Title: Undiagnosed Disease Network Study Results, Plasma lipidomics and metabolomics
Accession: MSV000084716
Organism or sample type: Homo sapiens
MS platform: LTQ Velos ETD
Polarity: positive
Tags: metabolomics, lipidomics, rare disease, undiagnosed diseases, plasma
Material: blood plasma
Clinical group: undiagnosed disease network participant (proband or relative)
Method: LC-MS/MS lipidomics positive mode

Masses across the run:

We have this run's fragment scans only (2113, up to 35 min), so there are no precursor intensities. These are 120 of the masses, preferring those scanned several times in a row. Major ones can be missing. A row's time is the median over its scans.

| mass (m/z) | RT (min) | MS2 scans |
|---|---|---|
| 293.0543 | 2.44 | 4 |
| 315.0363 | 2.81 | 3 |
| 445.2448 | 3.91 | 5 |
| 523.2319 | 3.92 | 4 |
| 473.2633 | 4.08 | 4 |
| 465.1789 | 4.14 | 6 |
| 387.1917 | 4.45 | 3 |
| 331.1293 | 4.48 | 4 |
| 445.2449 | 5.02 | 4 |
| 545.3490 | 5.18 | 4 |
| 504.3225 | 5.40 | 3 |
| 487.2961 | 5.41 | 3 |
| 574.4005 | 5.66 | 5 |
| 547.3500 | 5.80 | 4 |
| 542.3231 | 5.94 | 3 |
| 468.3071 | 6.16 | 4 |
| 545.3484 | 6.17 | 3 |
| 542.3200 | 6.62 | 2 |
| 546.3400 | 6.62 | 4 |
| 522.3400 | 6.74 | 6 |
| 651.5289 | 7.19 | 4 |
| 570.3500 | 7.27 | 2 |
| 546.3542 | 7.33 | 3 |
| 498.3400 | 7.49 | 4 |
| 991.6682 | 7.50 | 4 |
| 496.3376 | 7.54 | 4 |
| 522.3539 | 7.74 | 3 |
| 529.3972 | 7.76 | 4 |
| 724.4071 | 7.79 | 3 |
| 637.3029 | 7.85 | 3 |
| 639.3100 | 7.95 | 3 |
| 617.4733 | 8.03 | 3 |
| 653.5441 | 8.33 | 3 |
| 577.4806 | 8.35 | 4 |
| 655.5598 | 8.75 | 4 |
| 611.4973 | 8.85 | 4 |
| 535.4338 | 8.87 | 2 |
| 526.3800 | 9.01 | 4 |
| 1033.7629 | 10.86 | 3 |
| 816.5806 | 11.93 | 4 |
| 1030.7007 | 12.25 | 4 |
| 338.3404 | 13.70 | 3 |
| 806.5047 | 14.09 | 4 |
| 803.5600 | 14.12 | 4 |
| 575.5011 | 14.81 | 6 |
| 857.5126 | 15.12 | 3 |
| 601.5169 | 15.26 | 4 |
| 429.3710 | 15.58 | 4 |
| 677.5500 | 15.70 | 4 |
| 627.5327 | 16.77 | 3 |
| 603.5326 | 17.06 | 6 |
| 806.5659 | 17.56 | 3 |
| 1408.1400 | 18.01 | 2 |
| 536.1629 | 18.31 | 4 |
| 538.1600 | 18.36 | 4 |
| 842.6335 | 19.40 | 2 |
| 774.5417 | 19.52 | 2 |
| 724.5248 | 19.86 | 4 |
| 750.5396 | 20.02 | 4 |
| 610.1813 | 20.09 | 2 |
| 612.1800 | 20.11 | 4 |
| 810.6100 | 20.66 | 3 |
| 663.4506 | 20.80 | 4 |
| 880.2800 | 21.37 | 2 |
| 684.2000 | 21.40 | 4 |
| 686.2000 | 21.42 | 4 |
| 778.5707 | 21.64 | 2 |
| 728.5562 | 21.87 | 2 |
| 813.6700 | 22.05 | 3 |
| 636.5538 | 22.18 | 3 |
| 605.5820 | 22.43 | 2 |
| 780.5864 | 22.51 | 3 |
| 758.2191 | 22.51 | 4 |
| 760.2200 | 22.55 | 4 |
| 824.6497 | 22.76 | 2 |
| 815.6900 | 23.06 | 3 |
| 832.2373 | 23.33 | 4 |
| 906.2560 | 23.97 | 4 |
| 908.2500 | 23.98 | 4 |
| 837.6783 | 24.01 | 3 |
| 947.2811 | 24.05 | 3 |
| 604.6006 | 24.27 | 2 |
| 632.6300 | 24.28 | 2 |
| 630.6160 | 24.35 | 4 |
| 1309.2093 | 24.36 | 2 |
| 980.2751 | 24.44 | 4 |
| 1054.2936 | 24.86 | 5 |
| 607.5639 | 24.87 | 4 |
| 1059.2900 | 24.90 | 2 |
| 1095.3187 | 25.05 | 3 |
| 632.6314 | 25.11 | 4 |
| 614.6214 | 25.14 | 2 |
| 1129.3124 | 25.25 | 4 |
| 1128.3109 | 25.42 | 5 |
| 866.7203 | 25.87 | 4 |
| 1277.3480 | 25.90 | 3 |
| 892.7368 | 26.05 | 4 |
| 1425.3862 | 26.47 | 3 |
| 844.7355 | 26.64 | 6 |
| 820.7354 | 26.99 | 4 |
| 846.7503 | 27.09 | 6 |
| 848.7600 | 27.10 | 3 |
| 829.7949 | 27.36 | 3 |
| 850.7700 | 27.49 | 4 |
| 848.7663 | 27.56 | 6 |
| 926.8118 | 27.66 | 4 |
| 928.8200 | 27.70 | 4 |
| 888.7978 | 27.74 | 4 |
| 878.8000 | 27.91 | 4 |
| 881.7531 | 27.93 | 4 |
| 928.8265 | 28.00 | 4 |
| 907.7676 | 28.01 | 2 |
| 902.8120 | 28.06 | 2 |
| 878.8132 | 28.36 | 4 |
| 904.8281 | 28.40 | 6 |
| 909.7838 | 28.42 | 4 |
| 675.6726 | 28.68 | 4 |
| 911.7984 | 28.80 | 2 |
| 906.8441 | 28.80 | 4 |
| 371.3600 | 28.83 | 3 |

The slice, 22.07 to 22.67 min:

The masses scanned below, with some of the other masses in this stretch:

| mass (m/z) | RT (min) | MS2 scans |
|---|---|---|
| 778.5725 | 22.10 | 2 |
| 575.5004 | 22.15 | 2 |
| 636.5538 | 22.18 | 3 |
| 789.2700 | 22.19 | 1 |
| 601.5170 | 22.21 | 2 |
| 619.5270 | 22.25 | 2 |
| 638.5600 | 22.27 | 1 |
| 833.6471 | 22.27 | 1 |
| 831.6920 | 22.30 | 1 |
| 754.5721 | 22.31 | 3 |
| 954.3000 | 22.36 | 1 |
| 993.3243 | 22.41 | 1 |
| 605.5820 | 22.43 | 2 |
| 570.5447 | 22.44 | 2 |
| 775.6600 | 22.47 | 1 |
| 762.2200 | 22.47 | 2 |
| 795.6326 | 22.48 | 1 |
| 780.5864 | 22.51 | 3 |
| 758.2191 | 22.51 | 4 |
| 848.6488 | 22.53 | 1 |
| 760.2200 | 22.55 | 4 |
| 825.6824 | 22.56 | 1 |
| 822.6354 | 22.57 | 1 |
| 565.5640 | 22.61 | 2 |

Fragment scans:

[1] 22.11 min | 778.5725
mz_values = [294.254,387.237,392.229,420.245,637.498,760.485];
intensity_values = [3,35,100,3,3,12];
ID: Composition C45H81NO7P+; not identified further. This scan alone may not settle the call.

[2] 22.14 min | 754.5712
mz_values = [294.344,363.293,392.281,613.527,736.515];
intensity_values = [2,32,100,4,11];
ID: Best ion formula, uncertain: C43H81NO7P+.
Peak assignments:
  363.293 C26H37N+•

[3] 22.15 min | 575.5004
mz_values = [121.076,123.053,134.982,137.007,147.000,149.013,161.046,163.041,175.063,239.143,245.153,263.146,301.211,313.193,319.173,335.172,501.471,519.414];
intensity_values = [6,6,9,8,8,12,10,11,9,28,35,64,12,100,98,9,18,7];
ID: Composition C37H67O4+; not identified further. This scan alone may not settle the call.

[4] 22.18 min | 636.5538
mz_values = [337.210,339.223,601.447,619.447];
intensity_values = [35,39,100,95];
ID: Best ion formula, uncertain: C39H74NO5+. This scan alone may not settle the call. Some main peaks are unassigned, so the spectrum may be mixed.

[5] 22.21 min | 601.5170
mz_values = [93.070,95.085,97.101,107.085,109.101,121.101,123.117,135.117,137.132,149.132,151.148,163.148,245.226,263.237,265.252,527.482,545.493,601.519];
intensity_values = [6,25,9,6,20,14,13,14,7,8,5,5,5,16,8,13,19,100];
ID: Best ion formula, uncertain: C39H69O4+.
Peak assignments:
  93.070 C7H9+
  95.085 C7H11+
  97.101 C7H13+
  107.085 C8H11+
  109.101 C8H13+
  121.101 C9H13+
  123.117 C9H15+
  135.117 C10H15+
  137.132 C10H17+
  149.132 C11H17+
  151.148 C11H19+
  163.148 C12H19+
  245.226 C18H29+
  263.237 C18H31O+
  265.252 C18H33O+
  527.482 C36H63O2+ (C3H6O2 lost)
  545.493 C36H65O3+ (C3H4O lost)
  601.519 C39H69O4+ (precursor)

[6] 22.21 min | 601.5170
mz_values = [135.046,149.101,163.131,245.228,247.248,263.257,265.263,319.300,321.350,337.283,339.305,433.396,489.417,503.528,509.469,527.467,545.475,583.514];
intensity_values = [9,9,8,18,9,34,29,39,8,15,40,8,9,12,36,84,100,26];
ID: Best ion formula, uncertain: C39H69O4+.

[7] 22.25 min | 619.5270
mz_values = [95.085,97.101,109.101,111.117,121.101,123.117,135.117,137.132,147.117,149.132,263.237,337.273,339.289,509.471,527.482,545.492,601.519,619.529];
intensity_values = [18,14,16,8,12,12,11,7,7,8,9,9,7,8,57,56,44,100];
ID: Ion C39H71O5+, likely [M+H]+ of C39H70O5; structure open.
Peak assignments:
  95.085 C7H11+
  97.101 C7H13+
  109.101 C8H13+
  111.117 C8H15+
  121.101 C9H13+
  123.117 C9H15+
  135.117 C10H15+
  137.132 C10H17+
  147.117 C11H15+
  149.132 C11H17+
  263.237 C18H31O+
  337.273 C21H37O3+
  339.289 C21H39O3+
  509.471 C36H61O+
  527.482 C36H63O2+ (C3H8O3 lost)
  545.492 C36H65O3+ (C3H6O2 lost)
  601.519 C39H69O4+ (H2O lost)
  619.529 C39H71O5+ (precursor)

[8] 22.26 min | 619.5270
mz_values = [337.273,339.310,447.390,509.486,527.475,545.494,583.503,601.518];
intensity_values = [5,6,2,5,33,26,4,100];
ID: Ion C39H71O5+, likely [M+H]+ of C39H70O5; structure open. This scan alone may not settle the call.
Peak assignments:
  337.273 C21H37O3+
  545.494 C36H65O3+ (C3H6O2 lost)
  601.518 C39H69O4+ (H2O lost)

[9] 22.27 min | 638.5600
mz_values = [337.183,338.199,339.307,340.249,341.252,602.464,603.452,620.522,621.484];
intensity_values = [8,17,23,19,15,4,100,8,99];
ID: Best ion formula, uncertain: C39H74NO5+. The selected precursor is its M+2 isotope peak.

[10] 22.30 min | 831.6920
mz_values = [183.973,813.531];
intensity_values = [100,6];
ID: Best ion formula, uncertain: C47H96N2O7P+. This scan alone may not settle the call.

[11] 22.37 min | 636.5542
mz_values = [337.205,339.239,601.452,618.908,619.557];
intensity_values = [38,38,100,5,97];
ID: Appears at about the same time as scan 7, and the two masses fit one molecule, C39H70O5, as [M+H]+ there and [M+NH4]+ here. So this ion is probably C39H74NO5+.

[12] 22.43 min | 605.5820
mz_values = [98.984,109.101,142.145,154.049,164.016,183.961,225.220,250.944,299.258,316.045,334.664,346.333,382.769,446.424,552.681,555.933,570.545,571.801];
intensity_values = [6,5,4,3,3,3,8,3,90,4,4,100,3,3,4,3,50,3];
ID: Precursor loses H2O + NH3 to 570.545. Low-mass fragments fit 109.101 C8H13+. Formula: undetermined. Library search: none.

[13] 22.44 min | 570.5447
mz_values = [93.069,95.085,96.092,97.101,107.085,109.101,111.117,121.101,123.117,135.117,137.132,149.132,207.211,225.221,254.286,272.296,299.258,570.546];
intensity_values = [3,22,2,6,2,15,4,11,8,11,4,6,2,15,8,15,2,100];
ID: Best ion formula, uncertain: C35H72NO4+. This scan alone may not settle the call.
Peak assignments:
  93.069 C7H9+
  95.085 C7H11+
  97.101 C7H13+
  107.085 C8H11+
  109.101 C8H13+
  111.117 C8H15+
  121.101 C9H13+
  123.117 C9H15+
  135.117 C10H15+
  137.132 C10H17+
  149.132 C11H17+
  207.211 C15H27+
  225.221 C15H29O+
  299.258 C18H35O3+
  570.546 C35H72NO4+ (precursor)

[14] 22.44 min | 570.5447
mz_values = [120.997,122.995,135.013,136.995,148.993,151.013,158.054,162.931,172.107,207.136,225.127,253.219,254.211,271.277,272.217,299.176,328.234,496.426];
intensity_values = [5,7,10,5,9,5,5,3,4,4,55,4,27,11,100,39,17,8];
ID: Best ion formula, uncertain: C35H72NO4+. This scan alone may not settle the call.

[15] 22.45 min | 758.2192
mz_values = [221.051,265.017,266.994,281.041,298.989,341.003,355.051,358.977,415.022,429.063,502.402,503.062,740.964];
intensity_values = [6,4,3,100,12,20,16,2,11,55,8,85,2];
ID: Reads as siloxane background ion. This scan alone may not settle the call.

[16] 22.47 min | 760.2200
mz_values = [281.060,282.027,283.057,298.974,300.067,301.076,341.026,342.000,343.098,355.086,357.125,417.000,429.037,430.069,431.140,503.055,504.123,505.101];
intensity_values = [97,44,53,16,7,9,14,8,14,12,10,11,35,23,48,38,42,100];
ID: Reads as siloxane background ion. This scan alone may not settle the call.

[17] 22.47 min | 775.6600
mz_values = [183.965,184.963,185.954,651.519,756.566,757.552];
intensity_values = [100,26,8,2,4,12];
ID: Best ion formula, uncertain: C44H90N2O6P+. The selected precursor is its M+2 isotope peak.

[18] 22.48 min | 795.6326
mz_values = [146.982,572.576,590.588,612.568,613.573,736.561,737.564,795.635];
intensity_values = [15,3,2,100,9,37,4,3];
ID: Ion C44H89N2NaO6P+, likely [M+Na]+ of C44H89N2O6P; structure open. Class: Sphingolipids.
Peak assignments:
  146.982 C2H5NaO4P+
  736.561 C41H80NNaO6P+ (C3H9N lost)
  795.635 C44H89N2NaO6P+ (precursor)

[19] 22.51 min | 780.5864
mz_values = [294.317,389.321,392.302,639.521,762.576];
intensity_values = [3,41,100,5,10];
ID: Best ion formula, uncertain: C45H83NO7P+. This scan alone may not settle the call.
Peak assignments:
  389.321 C29H41+
  762.576 C45H81NO6P+ (H2O lost)

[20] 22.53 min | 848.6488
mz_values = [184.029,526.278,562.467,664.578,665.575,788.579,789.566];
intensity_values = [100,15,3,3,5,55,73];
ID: Best ion formula, uncertain: C50H91NO7P+. This scan alone may not settle the call.

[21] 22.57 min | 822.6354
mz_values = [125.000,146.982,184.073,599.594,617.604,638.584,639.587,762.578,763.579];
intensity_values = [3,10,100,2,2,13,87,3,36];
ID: A weak lead: PC O-40:5, C48H88NO7P, [M+H]+.
Peak assignments:
  184.073 C5H15NO4P+
  638.584 C43H76NO2+ (C5H13O5P lost)
  639.587 C47H75+

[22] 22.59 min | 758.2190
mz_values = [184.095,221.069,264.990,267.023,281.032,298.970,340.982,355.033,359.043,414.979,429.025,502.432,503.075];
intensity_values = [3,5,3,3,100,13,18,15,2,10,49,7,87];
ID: Reads as siloxane background ion. This scan alone may not settle the call.

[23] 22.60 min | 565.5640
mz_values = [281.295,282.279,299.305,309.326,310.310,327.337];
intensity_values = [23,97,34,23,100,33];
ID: Likely N-[2-(hexadecanoylamino)ethyl]octadecanamide, CCCCCCCCCCCCCCCCCC(=O)NCCNC(=O)CCCCCCCCCCCCCCC or a close isomer (C36H72N2O2, [M+H]+).
Peak assignments:
  281.295 C18H37N2+
  282.279 C18H36NO+
  299.305 C18H39N2O+
  309.326 C20H41N2+
  310.310 C20H40NO+
  327.337 C20H43N2O+

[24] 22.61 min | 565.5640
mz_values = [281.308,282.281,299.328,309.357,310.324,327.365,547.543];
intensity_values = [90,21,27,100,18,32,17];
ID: Composition C36H73N2O2+; not identified further. This scan alone may not settle the call.

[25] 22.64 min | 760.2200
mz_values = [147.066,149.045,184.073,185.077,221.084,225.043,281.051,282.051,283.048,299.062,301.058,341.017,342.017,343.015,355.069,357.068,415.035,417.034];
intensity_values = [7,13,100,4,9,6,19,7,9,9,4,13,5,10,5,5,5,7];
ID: Reads as siloxane background ion.

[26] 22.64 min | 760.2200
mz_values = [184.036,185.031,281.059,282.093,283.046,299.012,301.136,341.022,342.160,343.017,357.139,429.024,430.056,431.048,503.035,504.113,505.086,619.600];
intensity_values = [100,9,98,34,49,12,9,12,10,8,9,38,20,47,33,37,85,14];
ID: Reads as siloxane background ion. This scan alone may not settle the call.

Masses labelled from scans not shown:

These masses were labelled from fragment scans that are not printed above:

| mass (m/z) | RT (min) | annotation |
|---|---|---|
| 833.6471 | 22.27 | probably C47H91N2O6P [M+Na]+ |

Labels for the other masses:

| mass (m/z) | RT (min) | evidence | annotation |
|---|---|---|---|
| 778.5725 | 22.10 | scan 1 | probably C45H81NO7P+ |
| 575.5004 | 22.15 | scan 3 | probably C37H67O4+ |
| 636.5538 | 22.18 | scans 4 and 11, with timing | probably [M+NH4]+ of the molecule that gives 619.5270 (C39H70O5) |
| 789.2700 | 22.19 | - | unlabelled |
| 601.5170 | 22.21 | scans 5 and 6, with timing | probably [M+H-H2O]+ of the molecule that gives 619.5270 (C39H70O5) |
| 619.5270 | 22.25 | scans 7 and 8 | probably C39H70O5 [M+H]+ |
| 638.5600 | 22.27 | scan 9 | perhaps an isotope peak of C39H74NO5+ |
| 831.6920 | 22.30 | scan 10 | tentatively C47H96N2O7P+ |
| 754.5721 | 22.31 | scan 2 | tentatively C43H81NO7P+ |
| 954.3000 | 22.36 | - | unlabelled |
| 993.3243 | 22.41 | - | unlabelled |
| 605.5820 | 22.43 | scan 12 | unlabelled |
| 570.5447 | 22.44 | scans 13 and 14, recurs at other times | tentatively C35H72NO4+ (perhaps background, or a peak's tail) |
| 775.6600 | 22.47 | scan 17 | perhaps an isotope peak of C44H90N2O6P+ |
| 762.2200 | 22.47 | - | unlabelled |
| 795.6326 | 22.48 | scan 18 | probably C44H89N2O6P [M+Na]+ |
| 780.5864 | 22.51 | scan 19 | tentatively C45H83NO7P+ |
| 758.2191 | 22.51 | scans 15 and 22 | probably a siloxane background ion |
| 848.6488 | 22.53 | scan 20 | tentatively C50H91NO7P+ |
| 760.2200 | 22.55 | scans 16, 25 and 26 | probably a siloxane background ion |
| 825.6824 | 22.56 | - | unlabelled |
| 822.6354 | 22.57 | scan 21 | tentatively PC O-40:5, C48H88NO7P [M+H]+ |
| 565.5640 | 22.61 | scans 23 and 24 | likely N-[2-(hexadecanoylamino)ethyl]octadecanamide or an isomer, C36H72N2O2 [M+H]+, usually a lab contaminant |

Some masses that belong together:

- At 22.25 min, 3 masses probably come from one molecule, C39H70O5: 619.5270 [M+H]+, 636.5538 [M+NH4]+ and 601.5170 [M+H-H2O]+.